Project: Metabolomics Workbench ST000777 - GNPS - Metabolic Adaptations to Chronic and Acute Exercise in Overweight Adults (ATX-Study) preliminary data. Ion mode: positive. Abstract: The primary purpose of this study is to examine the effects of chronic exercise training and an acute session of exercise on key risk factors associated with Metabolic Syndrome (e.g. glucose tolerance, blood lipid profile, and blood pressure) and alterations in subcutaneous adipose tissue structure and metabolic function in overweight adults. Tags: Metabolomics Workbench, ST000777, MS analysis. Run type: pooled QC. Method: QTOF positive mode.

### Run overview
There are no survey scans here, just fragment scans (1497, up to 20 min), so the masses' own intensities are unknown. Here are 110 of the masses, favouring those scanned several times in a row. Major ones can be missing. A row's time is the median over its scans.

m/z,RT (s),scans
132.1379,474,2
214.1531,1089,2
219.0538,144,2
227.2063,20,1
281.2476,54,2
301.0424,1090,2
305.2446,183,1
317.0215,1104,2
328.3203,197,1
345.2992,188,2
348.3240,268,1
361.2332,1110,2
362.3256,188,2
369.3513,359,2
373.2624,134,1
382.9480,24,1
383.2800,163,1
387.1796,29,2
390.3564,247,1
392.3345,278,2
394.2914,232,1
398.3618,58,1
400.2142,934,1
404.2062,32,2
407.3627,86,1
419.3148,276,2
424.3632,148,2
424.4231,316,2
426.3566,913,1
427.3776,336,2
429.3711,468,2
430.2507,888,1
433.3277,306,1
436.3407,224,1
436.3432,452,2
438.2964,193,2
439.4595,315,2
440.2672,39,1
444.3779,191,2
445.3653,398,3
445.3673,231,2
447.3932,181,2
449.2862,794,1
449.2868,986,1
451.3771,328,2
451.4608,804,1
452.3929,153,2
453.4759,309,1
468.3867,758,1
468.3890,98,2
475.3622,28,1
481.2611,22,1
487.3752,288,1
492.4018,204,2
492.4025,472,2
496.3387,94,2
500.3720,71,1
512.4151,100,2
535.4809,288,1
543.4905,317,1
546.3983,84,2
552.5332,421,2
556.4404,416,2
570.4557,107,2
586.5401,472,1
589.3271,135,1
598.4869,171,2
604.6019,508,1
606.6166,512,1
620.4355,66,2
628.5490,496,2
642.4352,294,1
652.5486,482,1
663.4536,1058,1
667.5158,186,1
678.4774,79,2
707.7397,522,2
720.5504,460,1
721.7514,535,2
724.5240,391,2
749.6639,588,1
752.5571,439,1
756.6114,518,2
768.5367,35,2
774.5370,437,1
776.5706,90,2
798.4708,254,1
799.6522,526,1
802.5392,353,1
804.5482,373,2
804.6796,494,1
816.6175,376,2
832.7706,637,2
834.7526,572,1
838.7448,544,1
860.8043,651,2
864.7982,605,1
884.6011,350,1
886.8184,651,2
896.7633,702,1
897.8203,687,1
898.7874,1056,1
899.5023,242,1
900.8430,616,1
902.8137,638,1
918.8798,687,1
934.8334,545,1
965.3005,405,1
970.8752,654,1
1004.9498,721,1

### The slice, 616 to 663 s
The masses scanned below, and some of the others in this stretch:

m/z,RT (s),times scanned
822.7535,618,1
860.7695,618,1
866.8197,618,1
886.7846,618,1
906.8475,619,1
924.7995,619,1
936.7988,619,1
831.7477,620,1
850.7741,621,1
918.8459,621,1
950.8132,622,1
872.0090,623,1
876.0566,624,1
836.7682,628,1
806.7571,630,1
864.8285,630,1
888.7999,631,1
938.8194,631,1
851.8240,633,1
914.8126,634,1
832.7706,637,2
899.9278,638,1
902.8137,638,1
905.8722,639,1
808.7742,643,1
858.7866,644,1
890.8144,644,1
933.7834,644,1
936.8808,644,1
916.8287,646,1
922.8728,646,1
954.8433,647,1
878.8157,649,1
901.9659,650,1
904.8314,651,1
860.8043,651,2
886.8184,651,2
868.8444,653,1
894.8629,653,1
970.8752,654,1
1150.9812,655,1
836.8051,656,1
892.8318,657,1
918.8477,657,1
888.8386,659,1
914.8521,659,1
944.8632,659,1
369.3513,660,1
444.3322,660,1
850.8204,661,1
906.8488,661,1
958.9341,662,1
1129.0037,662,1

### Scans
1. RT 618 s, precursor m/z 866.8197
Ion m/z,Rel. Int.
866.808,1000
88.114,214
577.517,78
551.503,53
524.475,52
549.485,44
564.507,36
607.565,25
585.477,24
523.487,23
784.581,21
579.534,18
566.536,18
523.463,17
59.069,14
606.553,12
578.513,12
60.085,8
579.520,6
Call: Ion formula probably C54H108NO6+. A better scan would help confirm this.

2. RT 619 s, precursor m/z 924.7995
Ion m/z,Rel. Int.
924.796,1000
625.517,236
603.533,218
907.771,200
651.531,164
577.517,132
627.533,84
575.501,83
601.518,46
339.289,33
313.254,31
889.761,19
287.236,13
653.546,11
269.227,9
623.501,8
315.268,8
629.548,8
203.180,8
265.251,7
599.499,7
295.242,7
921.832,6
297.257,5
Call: [M+NH4]+ of TG 56:6, C59H102O6 (rule-based lipid annotation). Only the total of carbons and double bonds is known.
Annotated peaks: 287.236 C20H31O+; 339.289 C21H39O3+; 575.501 C37H67O4+; 577.517 C37H69O4+; 601.518 C39H69O4+; 603.533 C39H71O4+; 625.517 C41H69O4+; 627.533 C41H71O4+; 651.531 C43H71O4+; 653.546 C43H73O4+; 889.761 C59H101O5+ (H2O + NH3 lost); 907.771 C59H103O6+ (NH3 lost); 924.796 C59H106NO6+ precursor

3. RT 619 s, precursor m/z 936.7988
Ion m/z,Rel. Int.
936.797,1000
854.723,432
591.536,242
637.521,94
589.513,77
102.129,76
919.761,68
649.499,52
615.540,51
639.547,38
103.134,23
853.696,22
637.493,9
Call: Ion formula C60H106NO6+; adduct and structure open. Estimated probability 0.99.
Annotated peaks: 591.536 C38H71O4+; 637.521 C42H69O4+; 854.723 C54H96NO6+ (C6H10 lost); 936.797 C60H106NO6+ precursor

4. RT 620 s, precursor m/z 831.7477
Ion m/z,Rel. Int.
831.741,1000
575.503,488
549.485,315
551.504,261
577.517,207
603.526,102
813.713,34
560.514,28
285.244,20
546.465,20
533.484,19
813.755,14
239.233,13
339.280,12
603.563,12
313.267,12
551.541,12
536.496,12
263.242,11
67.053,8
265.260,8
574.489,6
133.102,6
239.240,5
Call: Ion C53H99O6+, likely [M+H]+ of C53H98O6; structure open. Estimated probability 0.97. Likely class: Glycerolipids.
Annotated peaks: 285.244 C17H33O3+; 549.485 C35H65O4+; 551.504 C35H67O4+; 575.503 C37H67O4+; 577.517 C37H69O4+; 831.741 C53H99O6+ precursor

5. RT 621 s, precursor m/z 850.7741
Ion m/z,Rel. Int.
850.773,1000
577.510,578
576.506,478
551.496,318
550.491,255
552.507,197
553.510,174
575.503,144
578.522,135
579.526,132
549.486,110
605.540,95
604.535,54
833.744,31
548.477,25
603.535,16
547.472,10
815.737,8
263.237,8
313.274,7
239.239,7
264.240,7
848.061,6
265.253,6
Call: Ion formula C53H102NO6+; adduct and structure open. The selected precursor is its M+2 isotope peak.

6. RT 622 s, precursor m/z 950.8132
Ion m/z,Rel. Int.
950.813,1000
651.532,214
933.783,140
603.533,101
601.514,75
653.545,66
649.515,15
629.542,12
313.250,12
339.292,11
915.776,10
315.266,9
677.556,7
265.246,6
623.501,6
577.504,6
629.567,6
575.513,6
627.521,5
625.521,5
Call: Ion formula C61H108NO6+; adduct and structure open. Estimated probability 1.00.
Annotated peaks: 603.533 C39H71O4+; 649.515 C43H69O4+; 651.532 C43H71O4+; 915.776 C61H103O5+ (H2O + NH3 lost); 950.813 C61H108NO6+ precursor

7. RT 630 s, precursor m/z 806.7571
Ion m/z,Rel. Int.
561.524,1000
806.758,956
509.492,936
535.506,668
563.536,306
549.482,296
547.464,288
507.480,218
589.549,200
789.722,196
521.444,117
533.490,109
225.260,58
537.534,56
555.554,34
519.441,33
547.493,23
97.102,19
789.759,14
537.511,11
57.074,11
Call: Ion C51H100NO5+, likely [M+NH4]+ of C51H96O5; structure open. Estimated probability 0.96. Likely class: Glycerolipids.
Annotated peaks: 509.492 C33H65O3+; 521.444 C32H59NO4+•; 533.490 C35H65O3+; 535.506 C35H67O3+; 561.524 C37H69O3+; 806.758 C51H100NO5+ precursor

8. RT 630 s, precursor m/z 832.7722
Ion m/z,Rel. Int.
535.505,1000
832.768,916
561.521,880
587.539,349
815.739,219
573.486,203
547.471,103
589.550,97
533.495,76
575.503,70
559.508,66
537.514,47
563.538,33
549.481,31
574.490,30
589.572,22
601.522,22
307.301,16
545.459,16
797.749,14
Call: Level 4: C53H102NO5+.
Annotated peaks: 533.495 C35H65O3+; 535.505 C35H67O3+; 547.471 C35H63O4+; 559.508 C37H67O3+; 561.521 C37H69O3+; 575.503 C37H67O4+; 587.539 C39H71O3+; 832.768 C53H102NO5+ precursor

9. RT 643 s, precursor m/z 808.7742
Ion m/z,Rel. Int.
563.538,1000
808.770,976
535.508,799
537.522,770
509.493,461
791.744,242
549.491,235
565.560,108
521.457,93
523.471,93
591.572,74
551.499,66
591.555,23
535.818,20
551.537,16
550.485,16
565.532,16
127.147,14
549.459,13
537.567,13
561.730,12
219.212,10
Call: Ion C51H102NO5+, likely [M+NH4]+ of C51H98O5; structure open. Estimated probability 0.99. Likely class: Glycerolipids.
Annotated peaks: 509.493 C33H65O3+; 523.471 C33H63O4+; 535.508 C35H67O3+; 537.522 C35H69O3+; 563.538 C37H71O3+; 591.572 C39H75O3+; 791.744 C51H99O5+ (NH3 lost); 808.770 C51H102NO5+ precursor

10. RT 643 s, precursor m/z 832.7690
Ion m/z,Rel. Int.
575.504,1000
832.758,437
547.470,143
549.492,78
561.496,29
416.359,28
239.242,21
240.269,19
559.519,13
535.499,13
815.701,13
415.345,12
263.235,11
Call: Ion C53H102NO5+, likely [M+NH4]+ of C53H98O5; structure open. Estimated probability 0.87. Likely class: Glycerolipids.
Annotated peaks: 547.470 C35H63O4+; 575.504 C37H67O4+

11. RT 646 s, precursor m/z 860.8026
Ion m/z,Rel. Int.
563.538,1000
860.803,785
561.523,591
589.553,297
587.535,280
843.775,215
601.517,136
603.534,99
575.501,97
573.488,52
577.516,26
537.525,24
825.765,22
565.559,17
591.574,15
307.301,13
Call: C55H102O5, [M+NH4]+: TG O-52:3 or an isomer (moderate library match). Only the total of carbons and double bonds is known. (ether triacylglycerol).
Annotated peaks: 561.523 C37H69O3+; 563.538 C37H71O3+; 860.803 C55H106NO5+ precursor

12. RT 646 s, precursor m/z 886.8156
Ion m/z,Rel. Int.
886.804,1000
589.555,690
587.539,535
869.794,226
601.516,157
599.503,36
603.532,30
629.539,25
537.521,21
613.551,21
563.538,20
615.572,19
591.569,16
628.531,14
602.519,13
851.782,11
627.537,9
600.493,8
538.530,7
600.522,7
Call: Ion C57H108NO5+, likely [M+NH4]+ of C57H104O5; structure open. Estimated probability 0.92.
Annotated peaks: 587.539 C39H71O3+; 589.555 C39H73O3+; 601.516 C39H69O4+; 603.532 C39H71O4+; 869.794 C57H105O5+ (NH3 lost)

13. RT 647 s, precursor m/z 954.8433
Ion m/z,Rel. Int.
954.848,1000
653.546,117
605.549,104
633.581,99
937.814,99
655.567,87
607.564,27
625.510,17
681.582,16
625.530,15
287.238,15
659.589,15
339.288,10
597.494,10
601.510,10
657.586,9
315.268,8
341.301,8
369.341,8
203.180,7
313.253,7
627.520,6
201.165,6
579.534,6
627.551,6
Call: Ion formula C61H112NO6+; adduct and structure open. Estimated probability 1.00. Likely class: Glycerolipids.
Annotated peaks: 203.180 C15H23+; 287.238 C20H31O+; 313.253 C22H33O+; 315.268 C22H35O+; 339.288 C21H39O3+; 579.534 C37H71O4+; 605.549 C39H73O4+; 607.564 C39H75O4+; 625.510 C40H67NO4+•; 633.581 C41H77O4+; 653.546 C43H73O4+; 655.567 C43H75O4+; 681.582 C45H77O4+; 954.848 C61H112NO6+ precursor

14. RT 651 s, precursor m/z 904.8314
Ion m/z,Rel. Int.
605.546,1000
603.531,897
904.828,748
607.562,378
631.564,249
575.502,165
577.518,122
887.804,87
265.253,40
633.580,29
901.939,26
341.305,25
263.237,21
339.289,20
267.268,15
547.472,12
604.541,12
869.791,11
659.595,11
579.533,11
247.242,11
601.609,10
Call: Lipid: TG 54:2 (C57H106O6, [M+NH4]+).
Annotated peaks: 575.502 C37H67O4+; 577.518 C37H69O4+; 603.531 C39H71O4+; 605.546 C39H73O4+; 607.562 C39H75O4+; 631.564 C41H75O4+; 887.804 C57H107O6+ (NH3 lost); 904.828 C57H110NO6+ precursor

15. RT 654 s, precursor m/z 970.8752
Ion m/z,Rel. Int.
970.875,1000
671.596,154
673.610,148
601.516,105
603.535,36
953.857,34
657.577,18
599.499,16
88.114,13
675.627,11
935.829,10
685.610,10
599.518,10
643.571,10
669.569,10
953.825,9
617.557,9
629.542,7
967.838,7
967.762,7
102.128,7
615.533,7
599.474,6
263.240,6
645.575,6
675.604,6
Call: [M+NH4]+ of TG 59:4, C62H112O6 (rule-based lipid annotation).
Annotated peaks: 102.128 C6H16N+; 601.516 C39H69O4+; 603.535 C39H71O4+; 615.533 C40H71O4+; 671.596 C44H79O4+; 673.610 C44H81O4+; 675.627 C44H83O4+; 685.610 C45H81O4+; 953.857 C62H113O6+ (NH3 lost); 970.875 C62H116NO6+ precursor

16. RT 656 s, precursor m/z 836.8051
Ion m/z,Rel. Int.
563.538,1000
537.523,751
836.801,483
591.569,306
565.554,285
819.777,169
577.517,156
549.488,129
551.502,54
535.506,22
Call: Ion formula probably C53H106NO5+.
Annotated peaks: 537.523 C35H69O3+; 551.502 C35H67O4+; 563.538 C37H71O3+; 565.554 C37H73O3+; 591.569 C39H75O3+; 819.777 C53H103O5+ (NH3 lost); 836.801 C53H106NO5+ precursor

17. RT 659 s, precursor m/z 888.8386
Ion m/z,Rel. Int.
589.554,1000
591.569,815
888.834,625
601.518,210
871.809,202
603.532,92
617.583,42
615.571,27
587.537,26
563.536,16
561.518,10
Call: Ion formula probably C57H110NO5+.
Annotated peaks: 589.554 C39H73O3+; 591.569 C39H75O3+; 603.532 C39H71O4+; 617.583 C41H77O3+; 871.809 C57H107O5+ (NH3 lost); 888.834 C57H110NO5+ precursor

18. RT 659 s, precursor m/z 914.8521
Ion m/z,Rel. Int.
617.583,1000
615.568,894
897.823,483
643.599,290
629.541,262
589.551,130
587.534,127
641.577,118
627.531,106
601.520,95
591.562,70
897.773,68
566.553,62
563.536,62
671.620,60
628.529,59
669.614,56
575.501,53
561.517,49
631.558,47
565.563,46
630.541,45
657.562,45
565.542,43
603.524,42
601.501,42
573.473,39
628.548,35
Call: Ion formula C59H112NO5+; adduct and structure open. Estimated probability 0.93. Likely class: Glycerolipids.
Annotated peaks: 566.553 C36H72NO3+; 575.501 C37H67O4+; 601.520 C39H69O4+; 615.568 C41H75O3+; 617.583 C41H77O3+; 629.541 C40H71NO4+•; 641.577 C42H75NO3+•; 643.599 C43H79O3+; 669.614 C45H81O3+; 897.823 C59H109O5+ (NH3 lost)

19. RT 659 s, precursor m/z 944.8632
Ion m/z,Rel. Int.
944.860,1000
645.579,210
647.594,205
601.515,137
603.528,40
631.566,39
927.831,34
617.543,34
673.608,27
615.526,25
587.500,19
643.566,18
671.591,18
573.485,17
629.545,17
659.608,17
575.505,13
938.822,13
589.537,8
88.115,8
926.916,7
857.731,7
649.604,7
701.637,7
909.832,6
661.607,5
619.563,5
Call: Level 3: TG 57:3 | C60H110O6 | [M+NH4]+.
Annotated peaks: 573.485 C37H65O4+; 575.505 C37H67O4+; 587.500 C38H67O4+; 601.515 C39H69O4+; 631.566 C41H75O4+; 643.566 C42H75O4+; 645.579 C42H77O4+; 647.594 C42H79O4+; 944.860 C60H114NO6+ precursor

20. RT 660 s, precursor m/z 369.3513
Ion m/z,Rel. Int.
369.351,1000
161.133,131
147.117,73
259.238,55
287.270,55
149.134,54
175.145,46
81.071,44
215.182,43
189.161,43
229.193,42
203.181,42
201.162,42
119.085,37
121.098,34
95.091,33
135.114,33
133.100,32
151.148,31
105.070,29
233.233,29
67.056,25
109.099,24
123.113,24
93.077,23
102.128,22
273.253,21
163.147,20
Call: Ion formula C27H45+; adduct and structure open.

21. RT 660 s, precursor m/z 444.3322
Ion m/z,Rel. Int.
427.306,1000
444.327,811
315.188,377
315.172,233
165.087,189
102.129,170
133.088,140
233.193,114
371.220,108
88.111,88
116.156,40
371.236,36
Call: Precursor loses NH3 to 427.306. Small ions: 88.111 C5H14N+.

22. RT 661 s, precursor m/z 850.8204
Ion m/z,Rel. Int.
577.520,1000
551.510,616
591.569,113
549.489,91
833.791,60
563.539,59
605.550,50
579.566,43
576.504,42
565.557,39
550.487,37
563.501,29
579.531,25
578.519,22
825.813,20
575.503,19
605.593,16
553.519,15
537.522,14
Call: Ion formula probably C54H108NO5+. Some main peaks are unassigned, so the spectrum may be mixed.

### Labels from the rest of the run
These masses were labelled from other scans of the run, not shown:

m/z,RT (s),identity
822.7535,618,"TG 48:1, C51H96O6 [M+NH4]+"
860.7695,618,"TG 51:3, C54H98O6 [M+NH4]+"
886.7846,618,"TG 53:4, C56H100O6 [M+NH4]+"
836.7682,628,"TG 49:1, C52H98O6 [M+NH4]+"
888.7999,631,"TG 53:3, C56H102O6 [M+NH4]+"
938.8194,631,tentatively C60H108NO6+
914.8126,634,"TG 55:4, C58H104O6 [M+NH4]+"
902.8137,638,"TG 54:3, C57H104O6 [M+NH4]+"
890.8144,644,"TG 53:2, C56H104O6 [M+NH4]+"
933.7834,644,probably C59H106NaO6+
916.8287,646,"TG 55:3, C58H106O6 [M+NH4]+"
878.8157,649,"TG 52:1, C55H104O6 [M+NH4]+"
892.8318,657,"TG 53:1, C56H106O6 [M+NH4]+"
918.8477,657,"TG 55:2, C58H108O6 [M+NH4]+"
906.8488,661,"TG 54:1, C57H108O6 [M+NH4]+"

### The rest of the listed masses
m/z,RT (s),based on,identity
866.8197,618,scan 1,tentatively C54H108NO6+
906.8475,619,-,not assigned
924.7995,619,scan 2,"TG 56:6, C59H102O6 [M+NH4]+"
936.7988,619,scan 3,C60H106NO6+
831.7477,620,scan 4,probably C53H98O6 [M+H]+
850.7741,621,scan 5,perhaps an isotope peak of C53H102NO6+
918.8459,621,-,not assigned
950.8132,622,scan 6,C61H108NO6+
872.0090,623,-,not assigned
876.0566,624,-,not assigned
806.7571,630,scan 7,probably C51H96O5 [M+NH4]+
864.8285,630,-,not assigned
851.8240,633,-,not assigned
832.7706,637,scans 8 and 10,probably C53H98O5 [M+NH4]+
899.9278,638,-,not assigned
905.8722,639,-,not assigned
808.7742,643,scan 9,probably C51H98O5 [M+NH4]+
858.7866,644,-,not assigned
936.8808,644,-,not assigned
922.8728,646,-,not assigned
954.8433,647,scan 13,C61H112NO6+
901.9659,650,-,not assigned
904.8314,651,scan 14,"TG 54:2, C57H106O6 [M+NH4]+"
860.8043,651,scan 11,"tentatively TG O-52:3 or an isomer, C55H102O5 [M+NH4]+"
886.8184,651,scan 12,probably C57H104O5 [M+NH4]+
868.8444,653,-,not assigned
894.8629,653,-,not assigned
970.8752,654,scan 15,"TG 59:4, C62H112O6 [M+NH4]+"
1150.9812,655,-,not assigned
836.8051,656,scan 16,tentatively C53H106NO5+
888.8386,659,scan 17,tentatively C57H110NO5+
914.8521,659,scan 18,C59H112NO5+
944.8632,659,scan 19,"TG 57:3, C60H110O6 [M+NH4]+"
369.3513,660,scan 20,probably C27H45+
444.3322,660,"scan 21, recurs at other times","not assigned (perhaps background, or a peak's tail)"
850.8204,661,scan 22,tentatively C54H108NO5+ (the spectrum may be mixed)
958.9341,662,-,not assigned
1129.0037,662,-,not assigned